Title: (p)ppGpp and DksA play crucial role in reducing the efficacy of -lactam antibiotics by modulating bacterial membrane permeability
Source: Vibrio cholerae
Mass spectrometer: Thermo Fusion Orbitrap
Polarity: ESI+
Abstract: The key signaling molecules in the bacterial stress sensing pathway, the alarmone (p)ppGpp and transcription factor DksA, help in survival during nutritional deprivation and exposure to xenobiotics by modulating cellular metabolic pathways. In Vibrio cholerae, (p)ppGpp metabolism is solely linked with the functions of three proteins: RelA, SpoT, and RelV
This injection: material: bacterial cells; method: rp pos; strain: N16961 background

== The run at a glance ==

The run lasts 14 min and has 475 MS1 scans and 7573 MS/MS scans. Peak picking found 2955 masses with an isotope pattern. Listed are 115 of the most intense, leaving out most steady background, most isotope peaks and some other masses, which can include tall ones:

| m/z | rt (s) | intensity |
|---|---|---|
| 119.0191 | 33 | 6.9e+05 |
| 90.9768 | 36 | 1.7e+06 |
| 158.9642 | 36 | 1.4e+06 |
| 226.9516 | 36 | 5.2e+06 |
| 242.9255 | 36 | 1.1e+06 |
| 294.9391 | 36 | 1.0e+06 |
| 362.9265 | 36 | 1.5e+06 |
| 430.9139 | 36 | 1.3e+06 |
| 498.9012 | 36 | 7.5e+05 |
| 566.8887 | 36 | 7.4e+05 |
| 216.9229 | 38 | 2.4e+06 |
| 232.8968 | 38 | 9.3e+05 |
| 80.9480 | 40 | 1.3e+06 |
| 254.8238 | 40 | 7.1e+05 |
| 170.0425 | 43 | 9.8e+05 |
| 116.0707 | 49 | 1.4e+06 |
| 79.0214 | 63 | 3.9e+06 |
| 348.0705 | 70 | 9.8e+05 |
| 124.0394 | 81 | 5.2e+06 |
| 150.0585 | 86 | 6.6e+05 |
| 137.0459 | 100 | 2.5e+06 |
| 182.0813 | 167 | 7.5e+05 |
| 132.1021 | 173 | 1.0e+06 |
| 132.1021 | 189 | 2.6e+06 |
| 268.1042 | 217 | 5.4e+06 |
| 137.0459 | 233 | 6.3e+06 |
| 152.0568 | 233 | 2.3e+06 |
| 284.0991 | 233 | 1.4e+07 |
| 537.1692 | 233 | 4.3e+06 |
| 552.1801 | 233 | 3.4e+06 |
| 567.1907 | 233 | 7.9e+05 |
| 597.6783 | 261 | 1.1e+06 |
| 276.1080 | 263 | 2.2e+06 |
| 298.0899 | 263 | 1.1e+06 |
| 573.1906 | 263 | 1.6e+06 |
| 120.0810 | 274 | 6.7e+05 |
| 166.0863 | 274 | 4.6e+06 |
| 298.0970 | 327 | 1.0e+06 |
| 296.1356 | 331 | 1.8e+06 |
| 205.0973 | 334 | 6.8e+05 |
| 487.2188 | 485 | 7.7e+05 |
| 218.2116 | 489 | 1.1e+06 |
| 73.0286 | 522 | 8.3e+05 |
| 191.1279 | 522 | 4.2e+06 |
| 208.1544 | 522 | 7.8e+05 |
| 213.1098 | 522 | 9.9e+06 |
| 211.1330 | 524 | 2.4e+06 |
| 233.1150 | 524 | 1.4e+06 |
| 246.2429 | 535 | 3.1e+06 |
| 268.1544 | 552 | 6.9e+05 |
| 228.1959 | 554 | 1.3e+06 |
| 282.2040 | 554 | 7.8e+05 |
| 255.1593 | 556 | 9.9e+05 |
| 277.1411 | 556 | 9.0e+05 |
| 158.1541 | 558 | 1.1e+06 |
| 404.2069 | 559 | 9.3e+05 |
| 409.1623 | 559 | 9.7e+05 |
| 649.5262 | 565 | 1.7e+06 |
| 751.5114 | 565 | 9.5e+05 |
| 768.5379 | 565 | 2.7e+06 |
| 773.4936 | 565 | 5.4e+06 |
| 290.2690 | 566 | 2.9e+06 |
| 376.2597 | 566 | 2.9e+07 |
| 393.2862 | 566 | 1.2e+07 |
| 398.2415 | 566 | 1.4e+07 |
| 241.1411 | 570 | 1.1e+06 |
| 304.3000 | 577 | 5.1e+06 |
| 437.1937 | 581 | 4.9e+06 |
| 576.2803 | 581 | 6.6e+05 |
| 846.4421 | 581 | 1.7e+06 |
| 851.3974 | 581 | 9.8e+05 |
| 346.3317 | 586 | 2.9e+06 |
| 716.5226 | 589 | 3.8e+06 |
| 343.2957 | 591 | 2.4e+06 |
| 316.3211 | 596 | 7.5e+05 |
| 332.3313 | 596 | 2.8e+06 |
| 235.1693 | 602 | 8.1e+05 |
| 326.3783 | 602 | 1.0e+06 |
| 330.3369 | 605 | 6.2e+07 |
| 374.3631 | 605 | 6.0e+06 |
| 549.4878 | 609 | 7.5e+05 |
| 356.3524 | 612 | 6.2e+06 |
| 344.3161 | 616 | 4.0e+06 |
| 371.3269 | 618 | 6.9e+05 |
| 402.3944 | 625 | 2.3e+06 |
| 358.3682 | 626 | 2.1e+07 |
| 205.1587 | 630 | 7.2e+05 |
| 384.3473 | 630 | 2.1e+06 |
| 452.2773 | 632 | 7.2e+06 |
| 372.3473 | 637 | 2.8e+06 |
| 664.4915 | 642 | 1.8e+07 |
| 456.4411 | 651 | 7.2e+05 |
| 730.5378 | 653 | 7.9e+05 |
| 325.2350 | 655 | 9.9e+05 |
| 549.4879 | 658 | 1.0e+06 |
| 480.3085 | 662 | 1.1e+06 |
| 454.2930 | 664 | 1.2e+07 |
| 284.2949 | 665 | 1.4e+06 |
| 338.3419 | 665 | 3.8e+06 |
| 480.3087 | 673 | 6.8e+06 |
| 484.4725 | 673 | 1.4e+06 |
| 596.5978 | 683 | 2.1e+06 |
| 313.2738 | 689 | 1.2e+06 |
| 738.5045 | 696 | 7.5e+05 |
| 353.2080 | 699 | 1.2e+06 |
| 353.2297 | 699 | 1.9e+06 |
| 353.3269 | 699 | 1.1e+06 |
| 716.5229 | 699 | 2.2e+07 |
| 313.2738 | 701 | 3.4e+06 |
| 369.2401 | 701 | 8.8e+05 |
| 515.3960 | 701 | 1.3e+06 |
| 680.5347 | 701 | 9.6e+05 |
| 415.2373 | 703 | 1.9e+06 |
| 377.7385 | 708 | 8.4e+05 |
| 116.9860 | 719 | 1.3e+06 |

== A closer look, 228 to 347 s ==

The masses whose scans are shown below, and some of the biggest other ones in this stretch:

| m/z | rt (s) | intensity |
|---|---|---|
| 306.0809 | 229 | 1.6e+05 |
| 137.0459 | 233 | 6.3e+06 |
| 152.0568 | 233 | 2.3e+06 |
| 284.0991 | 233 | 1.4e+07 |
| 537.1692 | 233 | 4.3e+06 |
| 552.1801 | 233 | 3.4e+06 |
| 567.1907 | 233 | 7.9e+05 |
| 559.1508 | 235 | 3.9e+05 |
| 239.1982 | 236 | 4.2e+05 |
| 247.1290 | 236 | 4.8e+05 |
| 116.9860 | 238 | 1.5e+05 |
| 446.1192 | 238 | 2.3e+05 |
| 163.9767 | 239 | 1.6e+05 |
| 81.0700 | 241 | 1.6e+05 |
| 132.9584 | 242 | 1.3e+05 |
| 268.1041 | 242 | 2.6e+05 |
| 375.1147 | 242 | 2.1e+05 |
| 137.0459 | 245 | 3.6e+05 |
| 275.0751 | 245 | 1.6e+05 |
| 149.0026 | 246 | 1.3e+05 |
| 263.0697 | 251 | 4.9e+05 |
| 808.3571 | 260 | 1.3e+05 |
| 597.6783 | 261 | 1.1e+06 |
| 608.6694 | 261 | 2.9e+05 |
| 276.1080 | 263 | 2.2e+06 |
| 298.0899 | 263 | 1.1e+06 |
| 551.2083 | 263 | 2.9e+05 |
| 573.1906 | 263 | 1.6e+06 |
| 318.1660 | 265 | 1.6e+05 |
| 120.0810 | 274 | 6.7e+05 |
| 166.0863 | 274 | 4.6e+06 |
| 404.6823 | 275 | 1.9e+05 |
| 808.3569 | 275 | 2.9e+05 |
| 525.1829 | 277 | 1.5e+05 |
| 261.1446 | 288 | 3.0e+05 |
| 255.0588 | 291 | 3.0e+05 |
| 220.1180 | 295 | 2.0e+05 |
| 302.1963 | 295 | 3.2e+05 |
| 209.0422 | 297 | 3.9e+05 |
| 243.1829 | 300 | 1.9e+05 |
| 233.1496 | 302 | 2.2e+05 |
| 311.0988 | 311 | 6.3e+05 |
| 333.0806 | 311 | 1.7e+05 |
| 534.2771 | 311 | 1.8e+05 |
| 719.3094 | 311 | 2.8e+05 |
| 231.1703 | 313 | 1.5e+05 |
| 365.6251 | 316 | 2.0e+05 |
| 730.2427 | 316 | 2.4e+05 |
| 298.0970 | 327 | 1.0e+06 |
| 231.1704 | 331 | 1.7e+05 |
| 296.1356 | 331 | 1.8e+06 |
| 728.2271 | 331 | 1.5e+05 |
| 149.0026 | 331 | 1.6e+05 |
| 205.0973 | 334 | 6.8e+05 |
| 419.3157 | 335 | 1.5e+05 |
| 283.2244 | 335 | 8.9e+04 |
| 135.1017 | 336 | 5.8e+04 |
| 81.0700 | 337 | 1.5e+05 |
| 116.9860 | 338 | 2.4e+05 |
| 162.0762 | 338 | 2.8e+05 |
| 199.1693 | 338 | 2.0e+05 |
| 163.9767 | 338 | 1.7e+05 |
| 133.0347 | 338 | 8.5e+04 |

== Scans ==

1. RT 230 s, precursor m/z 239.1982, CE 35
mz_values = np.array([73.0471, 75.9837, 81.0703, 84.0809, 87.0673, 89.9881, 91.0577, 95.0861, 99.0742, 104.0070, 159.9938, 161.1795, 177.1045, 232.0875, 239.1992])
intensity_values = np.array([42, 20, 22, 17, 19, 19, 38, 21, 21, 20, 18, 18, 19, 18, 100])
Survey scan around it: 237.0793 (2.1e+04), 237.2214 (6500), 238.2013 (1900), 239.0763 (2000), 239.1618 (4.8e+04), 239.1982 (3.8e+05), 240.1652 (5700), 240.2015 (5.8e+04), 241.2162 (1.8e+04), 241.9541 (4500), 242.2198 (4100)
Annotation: Likely siloxane background ion. This scan alone may not settle the call.

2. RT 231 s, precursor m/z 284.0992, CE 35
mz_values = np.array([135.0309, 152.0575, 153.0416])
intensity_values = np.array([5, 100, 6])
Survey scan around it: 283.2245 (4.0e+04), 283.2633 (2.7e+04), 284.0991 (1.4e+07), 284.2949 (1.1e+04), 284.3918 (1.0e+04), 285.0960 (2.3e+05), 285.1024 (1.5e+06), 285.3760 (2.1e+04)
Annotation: Likely formula C10H13N5O5 ([M+H]+, ion C10H14N5O5+). Likely class: Purine nucleosides.
Structure candidates for C10H13N5O5 [M+H]+, most likely first:
- Guanosine, Nc1nc2c(ncn2C2OC(CO)C(O)C2O)c(=O)[nH]1 (43%)
- none of these (57%)
Peaks:
- 135.0309 C5H3N4O+
- 152.0575 C5H6N5O+
- 153.0416 C5H5N4O2+

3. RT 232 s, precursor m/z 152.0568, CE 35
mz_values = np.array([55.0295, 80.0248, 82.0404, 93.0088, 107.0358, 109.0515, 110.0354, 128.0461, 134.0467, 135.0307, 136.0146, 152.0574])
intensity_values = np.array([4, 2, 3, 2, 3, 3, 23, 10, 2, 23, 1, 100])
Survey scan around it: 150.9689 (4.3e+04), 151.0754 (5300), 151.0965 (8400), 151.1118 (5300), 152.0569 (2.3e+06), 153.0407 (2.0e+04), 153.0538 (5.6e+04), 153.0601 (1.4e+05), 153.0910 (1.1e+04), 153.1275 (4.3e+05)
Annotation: Elutes with scan 2, whose fragments include this mass, so it may be a piece broken off in the ion source. Going by this scan only: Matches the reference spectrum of guanine. Formula C5H5N5O, ion [M+H]+, structure Nc1nc2nc[nH]c2c(=O)[nH]1. Compound class: Organoheterocyclic compounds / Imidazopyrimidines.
Peaks:
- 109.0515 C4H5N4+ (HNCO lost)
- 110.0354 C4H4N3O+ (CH2N2 lost)
- 134.0467 C5H4N5+ (H2O lost)
- 135.0307 C5H3N4O+ (NH3 lost)
- 152.0574 C5H6N5O+ precursor

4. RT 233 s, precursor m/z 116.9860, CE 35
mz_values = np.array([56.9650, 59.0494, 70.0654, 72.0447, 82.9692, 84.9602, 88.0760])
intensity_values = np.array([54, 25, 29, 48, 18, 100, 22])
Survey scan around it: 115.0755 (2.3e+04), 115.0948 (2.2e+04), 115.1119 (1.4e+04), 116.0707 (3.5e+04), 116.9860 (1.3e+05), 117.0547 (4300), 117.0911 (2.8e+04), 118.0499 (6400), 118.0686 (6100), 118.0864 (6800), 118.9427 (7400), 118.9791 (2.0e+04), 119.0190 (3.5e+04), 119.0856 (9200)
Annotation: Likely inorganic or metal-containing ion. This scan alone may not settle the call.

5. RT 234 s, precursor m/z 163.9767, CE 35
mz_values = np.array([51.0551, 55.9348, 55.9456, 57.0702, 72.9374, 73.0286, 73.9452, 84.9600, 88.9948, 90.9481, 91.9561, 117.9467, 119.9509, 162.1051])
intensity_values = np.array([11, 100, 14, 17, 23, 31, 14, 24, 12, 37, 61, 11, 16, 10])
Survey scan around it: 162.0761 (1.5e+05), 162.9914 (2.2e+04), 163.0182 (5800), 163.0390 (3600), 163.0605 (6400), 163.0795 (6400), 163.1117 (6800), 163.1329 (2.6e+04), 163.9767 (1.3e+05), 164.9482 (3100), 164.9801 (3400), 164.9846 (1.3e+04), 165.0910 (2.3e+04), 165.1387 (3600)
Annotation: Likely inorganic or metal-containing ion.

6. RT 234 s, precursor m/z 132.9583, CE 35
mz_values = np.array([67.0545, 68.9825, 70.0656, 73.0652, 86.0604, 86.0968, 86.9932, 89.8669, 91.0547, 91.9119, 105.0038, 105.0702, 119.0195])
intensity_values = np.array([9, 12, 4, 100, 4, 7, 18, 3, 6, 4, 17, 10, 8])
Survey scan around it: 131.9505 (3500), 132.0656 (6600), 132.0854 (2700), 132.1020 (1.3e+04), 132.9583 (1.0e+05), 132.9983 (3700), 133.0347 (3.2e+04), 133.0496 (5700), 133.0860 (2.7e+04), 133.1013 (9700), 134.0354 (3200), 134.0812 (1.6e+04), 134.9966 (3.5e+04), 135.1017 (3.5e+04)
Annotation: No annotation.

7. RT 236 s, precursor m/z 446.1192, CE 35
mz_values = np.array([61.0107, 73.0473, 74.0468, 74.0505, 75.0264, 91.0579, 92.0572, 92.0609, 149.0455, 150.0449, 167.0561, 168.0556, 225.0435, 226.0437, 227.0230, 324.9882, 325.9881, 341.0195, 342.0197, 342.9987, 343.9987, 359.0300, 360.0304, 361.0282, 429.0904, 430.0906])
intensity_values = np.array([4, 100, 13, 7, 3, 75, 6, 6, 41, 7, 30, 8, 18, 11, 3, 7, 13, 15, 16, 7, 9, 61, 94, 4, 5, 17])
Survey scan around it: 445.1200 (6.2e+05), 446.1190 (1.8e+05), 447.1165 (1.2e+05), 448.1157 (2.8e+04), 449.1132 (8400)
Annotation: Likely siloxane background ion.

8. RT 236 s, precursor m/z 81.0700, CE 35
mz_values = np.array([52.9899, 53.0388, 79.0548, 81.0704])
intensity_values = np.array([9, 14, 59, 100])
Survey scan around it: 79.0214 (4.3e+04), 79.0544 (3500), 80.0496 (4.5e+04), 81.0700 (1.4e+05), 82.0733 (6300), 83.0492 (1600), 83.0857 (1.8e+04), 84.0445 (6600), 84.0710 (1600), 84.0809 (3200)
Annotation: Composition C6H9+; not identified further. This scan alone may not settle the call.

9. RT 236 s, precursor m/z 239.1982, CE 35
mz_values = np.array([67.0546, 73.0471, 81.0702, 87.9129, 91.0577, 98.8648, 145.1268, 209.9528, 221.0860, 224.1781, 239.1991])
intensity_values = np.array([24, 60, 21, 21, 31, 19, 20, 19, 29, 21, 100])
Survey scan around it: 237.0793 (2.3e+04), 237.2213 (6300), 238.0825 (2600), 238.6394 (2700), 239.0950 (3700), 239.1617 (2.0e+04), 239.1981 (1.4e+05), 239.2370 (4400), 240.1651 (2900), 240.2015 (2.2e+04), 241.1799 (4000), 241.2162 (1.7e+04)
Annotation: Likely siloxane background ion. This scan alone may not settle the call.

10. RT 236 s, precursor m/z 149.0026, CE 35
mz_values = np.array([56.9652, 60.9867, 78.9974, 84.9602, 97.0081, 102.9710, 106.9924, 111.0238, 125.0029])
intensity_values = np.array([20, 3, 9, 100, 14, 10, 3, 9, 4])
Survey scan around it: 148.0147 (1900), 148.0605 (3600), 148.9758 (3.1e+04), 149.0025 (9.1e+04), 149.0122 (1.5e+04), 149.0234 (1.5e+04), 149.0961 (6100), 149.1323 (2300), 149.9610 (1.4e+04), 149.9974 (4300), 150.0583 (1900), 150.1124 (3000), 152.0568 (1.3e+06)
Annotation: Probably not a sample metabolite as such: calcium adduct ion, CaC5H5N2O+.

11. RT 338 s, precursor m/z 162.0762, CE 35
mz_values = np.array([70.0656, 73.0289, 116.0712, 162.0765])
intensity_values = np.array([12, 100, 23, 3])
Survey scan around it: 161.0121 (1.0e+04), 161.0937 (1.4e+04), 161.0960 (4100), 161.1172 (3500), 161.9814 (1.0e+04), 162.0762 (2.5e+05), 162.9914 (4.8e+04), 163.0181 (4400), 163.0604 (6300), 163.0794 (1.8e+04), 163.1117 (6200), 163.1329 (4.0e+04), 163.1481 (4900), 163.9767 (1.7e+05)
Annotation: Composition C6H12NO4+; not identified further.
Peaks:
- 70.0656 C4H8N+ (C2H4O4 lost)
- 73.0289 C3H5O2+ (C3H7NO2 lost)
- 116.0712 C5H10NO2+ (CH2O2 lost)
- 162.0765 C6H12NO4+ precursor

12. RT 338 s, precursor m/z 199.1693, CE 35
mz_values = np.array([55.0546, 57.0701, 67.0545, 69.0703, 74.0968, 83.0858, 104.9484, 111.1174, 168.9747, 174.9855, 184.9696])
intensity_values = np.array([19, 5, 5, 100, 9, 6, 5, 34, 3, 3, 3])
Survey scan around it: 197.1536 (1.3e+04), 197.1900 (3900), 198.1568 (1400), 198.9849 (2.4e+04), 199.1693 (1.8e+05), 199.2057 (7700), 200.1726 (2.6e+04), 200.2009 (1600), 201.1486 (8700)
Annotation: Composition C12H23O2+; not identified further.
Peaks:
- 55.0546 C4H7+
- 57.0701 C4H9+
- 67.0545 C5H7+
- 69.0703 C5H9+
- 83.0858 C6H11+
- 111.1174 C8H15+ (C4H8O2 lost)

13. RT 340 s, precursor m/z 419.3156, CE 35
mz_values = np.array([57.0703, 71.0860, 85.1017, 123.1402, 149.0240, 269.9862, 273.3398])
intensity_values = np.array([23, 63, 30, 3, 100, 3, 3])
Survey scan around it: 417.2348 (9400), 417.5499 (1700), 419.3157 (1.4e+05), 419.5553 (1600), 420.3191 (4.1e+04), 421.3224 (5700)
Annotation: Best formula C26H42O4 as [M+H]+; not identified further.
Peaks:
- 57.0703 C4H9+
- 71.0860 C5H11+
- 85.1017 C6H13+
- 149.0240 C8H5O3+

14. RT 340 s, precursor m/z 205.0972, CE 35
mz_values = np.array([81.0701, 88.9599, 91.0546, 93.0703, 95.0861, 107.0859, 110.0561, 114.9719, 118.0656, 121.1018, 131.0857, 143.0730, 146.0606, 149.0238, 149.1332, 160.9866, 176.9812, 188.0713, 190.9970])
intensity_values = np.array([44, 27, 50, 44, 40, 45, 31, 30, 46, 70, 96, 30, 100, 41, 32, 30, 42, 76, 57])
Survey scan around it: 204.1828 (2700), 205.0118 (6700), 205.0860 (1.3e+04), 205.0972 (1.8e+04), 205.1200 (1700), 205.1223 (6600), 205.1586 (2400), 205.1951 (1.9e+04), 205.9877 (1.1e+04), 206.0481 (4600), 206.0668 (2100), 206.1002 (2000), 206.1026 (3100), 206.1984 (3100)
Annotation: Likely formula C11H12N2O2 ([M+H]+, ion C11H13N2O2+).
Structure candidates for C11H12N2O2 [M+H]+, most likely first:
- Tryptophan, NC(Cc1c[nH]c2ccccc12)C(=O)O (23%)
- none of these (77%)
Peaks:
- 81.0701 C6H9+
- 91.0546 C7H7+
- 93.0703 C7H9+
- 95.0861 C7H11+
- 107.0859 C8H11+ (C3H2N2O2 lost)
- 118.0656 C8H8N+ (C3H5NO2 lost)
- 121.1018 C9H13+ (C2N2O2 lost)
- 131.0857 C10H11+ (CH2N2O2 lost)
- 143.0730 C10H9N+•
- 146.0606 C9H8NO+ (C2H5NO lost)
- 188.0713 C11H10NO2+ (NH3 lost)

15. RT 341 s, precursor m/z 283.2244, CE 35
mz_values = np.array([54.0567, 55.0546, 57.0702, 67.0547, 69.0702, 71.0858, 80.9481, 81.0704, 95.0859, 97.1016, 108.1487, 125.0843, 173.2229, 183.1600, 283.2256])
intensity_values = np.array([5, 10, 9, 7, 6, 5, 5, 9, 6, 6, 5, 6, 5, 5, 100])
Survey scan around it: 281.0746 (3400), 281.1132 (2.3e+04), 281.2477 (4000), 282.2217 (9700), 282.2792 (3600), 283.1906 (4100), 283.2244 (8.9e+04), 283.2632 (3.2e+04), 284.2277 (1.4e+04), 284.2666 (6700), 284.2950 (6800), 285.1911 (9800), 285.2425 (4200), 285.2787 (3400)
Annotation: Likely formula C15H32O3 ([M+Na]+, ion C15H32NaO3+). Likely class: Organooxygen compounds. This ion alone may not settle the call.
Peaks:
- 55.0546 C4H7+
- 57.0702 C4H9+
- 67.0547 C5H7+
- 69.0702 C5H9+
- 71.0858 C5H11+
- 81.0704 C6H9+
- 95.0859 C7H11+
- 97.1016 C7H13+
- 283.2256 C15H32NaO3+ precursor

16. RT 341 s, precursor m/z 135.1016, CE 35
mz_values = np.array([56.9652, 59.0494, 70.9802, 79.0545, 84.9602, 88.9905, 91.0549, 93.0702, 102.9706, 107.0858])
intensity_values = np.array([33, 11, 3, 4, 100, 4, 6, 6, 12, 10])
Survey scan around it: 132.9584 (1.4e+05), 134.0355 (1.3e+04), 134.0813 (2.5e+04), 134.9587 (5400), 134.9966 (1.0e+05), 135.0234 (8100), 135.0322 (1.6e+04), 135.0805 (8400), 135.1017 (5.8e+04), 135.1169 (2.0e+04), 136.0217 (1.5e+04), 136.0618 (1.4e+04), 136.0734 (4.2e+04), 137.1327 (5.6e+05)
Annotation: Tentative composition C6H15O3+. Much of the strong signal is not assigned to this ion. The spectrum may be mixed.

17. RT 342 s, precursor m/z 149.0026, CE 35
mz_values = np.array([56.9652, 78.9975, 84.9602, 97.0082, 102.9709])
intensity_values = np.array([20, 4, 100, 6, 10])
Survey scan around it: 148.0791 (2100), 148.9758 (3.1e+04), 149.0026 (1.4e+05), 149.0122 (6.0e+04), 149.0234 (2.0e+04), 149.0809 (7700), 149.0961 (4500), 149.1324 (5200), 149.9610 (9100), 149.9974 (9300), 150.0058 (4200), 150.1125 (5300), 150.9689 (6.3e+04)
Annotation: Probably not a sample metabolite as such: calcium adduct ion, CaC5H5N2O+.

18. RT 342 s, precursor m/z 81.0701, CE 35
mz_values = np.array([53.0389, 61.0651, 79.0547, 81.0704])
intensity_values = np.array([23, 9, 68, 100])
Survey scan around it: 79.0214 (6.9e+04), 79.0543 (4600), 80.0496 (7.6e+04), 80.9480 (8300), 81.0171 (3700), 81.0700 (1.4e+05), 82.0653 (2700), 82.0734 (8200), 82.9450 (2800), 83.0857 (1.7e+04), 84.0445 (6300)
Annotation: Tentative composition C6H9+. Possibly formed in the source.

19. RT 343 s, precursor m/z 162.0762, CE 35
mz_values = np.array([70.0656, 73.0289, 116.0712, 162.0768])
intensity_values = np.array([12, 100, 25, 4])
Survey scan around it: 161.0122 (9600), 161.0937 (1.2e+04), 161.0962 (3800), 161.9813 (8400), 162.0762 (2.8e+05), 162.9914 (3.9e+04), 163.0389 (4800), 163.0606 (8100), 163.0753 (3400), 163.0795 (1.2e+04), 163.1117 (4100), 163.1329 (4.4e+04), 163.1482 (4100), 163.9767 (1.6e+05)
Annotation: Composition C6H12NO4+; not identified further.
Peaks:
- 70.0656 C4H8N+ (C2H4O4 lost)
- 73.0289 C3H5O2+ (C3H7NO2 lost)
- 116.0712 C5H10NO2+ (CH2O2 lost)
- 162.0768 C6H12NO4+ precursor

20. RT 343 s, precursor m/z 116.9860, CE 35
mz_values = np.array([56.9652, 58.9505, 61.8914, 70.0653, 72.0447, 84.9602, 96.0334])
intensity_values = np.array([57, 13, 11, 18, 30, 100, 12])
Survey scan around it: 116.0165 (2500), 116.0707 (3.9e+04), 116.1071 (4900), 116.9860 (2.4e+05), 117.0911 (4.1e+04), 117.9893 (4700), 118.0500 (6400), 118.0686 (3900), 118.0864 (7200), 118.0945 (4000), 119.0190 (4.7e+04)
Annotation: Likely inorganic or metal-containing ion. This scan alone may not settle the call.

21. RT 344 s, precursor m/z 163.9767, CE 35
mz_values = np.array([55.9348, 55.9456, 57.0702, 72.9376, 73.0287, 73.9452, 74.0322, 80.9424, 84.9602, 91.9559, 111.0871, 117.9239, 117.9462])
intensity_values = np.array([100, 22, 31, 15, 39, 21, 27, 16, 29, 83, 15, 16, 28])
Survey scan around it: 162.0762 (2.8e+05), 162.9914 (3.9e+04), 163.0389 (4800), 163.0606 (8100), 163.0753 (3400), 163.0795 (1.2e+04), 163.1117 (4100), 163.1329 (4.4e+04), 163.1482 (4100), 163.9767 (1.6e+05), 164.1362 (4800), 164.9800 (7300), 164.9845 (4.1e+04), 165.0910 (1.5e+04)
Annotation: Likely inorganic or metal-containing ion.

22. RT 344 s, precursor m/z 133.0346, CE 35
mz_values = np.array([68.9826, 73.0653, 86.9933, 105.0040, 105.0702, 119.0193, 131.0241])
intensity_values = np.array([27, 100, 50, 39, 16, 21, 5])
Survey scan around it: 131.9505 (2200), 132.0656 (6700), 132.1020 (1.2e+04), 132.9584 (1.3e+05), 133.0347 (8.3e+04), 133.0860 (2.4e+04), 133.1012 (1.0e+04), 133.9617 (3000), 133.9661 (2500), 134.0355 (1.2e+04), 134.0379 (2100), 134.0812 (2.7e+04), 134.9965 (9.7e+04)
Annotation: Probably not a sample metabolite as such: magnesium adduct ion, MgC3H9O4+. The spectrum may be mixed.

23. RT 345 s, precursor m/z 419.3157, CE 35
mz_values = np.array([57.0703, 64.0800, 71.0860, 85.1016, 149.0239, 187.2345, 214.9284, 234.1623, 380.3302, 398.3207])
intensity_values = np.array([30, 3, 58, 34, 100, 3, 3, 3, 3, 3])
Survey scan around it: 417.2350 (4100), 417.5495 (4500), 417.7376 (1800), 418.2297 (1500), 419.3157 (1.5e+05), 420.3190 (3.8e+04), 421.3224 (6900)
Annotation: C26H43O4+ fits the precursor's mass; [M+H]+ of C26H42O4. Structure not assigned.
Peaks:
- 57.0703 C4H9+
- 71.0860 C5H11+
- 85.1016 C6H13+
- 149.0239 C8H5O3+

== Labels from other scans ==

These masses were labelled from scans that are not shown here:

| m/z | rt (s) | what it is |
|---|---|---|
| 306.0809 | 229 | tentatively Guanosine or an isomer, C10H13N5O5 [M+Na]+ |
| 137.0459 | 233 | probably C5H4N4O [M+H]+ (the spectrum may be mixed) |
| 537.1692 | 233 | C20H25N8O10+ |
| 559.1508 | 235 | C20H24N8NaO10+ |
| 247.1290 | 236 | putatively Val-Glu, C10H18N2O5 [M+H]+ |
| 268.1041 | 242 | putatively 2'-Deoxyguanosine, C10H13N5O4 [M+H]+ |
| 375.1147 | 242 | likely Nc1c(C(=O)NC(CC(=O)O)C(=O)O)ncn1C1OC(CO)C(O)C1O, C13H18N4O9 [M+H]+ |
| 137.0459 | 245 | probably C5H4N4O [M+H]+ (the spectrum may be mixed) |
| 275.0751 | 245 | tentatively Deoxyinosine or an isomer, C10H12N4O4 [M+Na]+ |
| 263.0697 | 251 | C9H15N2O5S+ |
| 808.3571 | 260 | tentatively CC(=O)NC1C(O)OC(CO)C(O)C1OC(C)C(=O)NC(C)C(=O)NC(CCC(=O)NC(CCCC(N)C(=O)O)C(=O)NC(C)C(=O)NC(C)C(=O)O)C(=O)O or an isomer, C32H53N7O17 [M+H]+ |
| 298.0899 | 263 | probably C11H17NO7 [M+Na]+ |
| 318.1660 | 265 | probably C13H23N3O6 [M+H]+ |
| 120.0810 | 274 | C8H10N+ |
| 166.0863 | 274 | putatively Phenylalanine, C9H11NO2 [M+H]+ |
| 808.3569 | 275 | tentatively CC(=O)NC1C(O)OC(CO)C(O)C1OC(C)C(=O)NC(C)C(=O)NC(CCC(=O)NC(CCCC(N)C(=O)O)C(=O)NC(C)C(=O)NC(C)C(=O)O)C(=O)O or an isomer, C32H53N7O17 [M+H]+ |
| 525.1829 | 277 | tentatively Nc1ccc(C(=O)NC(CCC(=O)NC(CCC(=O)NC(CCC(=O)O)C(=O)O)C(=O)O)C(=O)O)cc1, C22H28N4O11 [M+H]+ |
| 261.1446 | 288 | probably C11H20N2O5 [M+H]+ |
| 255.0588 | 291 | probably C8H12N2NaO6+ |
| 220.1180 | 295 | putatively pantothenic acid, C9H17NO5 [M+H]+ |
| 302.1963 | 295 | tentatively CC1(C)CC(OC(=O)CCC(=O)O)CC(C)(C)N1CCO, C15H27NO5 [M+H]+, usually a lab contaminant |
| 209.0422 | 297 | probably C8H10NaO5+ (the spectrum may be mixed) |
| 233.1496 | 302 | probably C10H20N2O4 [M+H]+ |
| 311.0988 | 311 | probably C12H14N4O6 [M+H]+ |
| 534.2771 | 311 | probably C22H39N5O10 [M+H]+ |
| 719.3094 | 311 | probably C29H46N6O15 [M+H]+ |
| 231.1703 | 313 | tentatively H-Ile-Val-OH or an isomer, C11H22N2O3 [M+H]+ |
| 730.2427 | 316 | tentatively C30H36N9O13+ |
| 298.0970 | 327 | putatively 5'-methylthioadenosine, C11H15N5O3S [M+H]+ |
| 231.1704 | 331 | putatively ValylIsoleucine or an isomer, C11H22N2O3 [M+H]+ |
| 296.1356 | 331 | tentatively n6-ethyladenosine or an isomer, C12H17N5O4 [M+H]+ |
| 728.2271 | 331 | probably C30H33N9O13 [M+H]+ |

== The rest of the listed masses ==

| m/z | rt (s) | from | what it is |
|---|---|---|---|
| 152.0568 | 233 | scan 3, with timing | putatively guanine, C5H5N5O [M+H]+, though it may just be an in-source fragment of the molecule that gives 284.0991 (C10H13N5O5) |
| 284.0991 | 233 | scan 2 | probably C10H13N5O5 [M+H]+ |
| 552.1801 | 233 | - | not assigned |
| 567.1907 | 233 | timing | probably [2M+H]+ of the molecule that gives 284.0991 (C10H13N5O5) |
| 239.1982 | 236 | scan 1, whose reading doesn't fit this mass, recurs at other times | not assigned (perhaps background, or a peak's tail) |
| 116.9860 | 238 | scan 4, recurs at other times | probably an inorganic or metal-containing ion (perhaps background, or a peak's tail) |
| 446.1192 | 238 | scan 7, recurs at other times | probably a siloxane background ion (perhaps background, or a peak's tail) |
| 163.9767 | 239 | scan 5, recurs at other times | probably an inorganic or metal-containing ion (perhaps background, or a peak's tail) |
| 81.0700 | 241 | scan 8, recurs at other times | probably C6H9+ (perhaps background, or a peak's tail) |
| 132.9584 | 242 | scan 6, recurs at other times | not assigned (perhaps background, or a peak's tail) |
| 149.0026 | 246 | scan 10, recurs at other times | probably a calcium adduct ion (perhaps background, or a peak's tail) |
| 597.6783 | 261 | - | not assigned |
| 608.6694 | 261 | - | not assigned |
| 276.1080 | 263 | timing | probably [M+H]+ of the molecule that gives 298.0899 (C11H17NO7) |
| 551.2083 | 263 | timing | probably [2M+H]+ of the molecule that gives 298.0899 (C11H17NO7) |
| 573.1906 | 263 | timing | probably [2M+Na]+ of the molecule that gives 298.0899 (C11H17NO7) |
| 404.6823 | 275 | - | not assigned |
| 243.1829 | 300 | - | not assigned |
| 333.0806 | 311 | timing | probably [M+Na]+ of the molecule that gives 311.0988 (C12H14N4O6) |
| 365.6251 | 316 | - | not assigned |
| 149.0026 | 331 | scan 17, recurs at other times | probably a calcium adduct ion (perhaps background, or a peak's tail) |
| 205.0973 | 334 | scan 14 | probably C11H12N2O2 [M+H]+ |
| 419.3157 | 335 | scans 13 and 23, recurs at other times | probably C26H42O4 [M+H]+ (perhaps background, or a peak's tail) |
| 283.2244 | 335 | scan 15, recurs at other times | probably C15H32O3 [M+Na]+ (perhaps background, or a peak's tail) |
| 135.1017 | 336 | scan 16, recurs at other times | tentatively C6H15O3+ (the spectrum may be mixed) (perhaps background, or a peak's tail) |
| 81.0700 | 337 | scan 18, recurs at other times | tentatively C6H9+ (perhaps background, or a peak's tail) |
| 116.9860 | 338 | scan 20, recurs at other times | probably an inorganic or metal-containing ion (perhaps background, or a peak's tail) |
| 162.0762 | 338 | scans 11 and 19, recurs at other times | C6H12NO4+ (perhaps background, or a peak's tail) |
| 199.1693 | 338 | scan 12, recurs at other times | C12H23O2+ (perhaps background, or a peak's tail) |
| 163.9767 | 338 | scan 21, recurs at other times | probably an inorganic or metal-containing ion (perhaps background, or a peak's tail) |
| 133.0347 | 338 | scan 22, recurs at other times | probably a magnesium adduct ion (perhaps background, or a peak's tail) |

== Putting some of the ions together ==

- At 233 s, 2 masses probably come from one molecule, C10H13N5O5: 284.0991 [M+H]+ and 567.1907 [2M+H]+.
- At 263 s, 4 masses probably come from one molecule, C11H17NO7: 298.0899 [M+Na]+, 276.1080 [M+H]+, 551.2083 [2M+H]+ and 573.1906 [2M+Na]+.
- At 311 s, 2 masses probably come from one molecule, C12H14N4O6: 311.0988 [M+H]+ and 333.0806 [M+Na]+.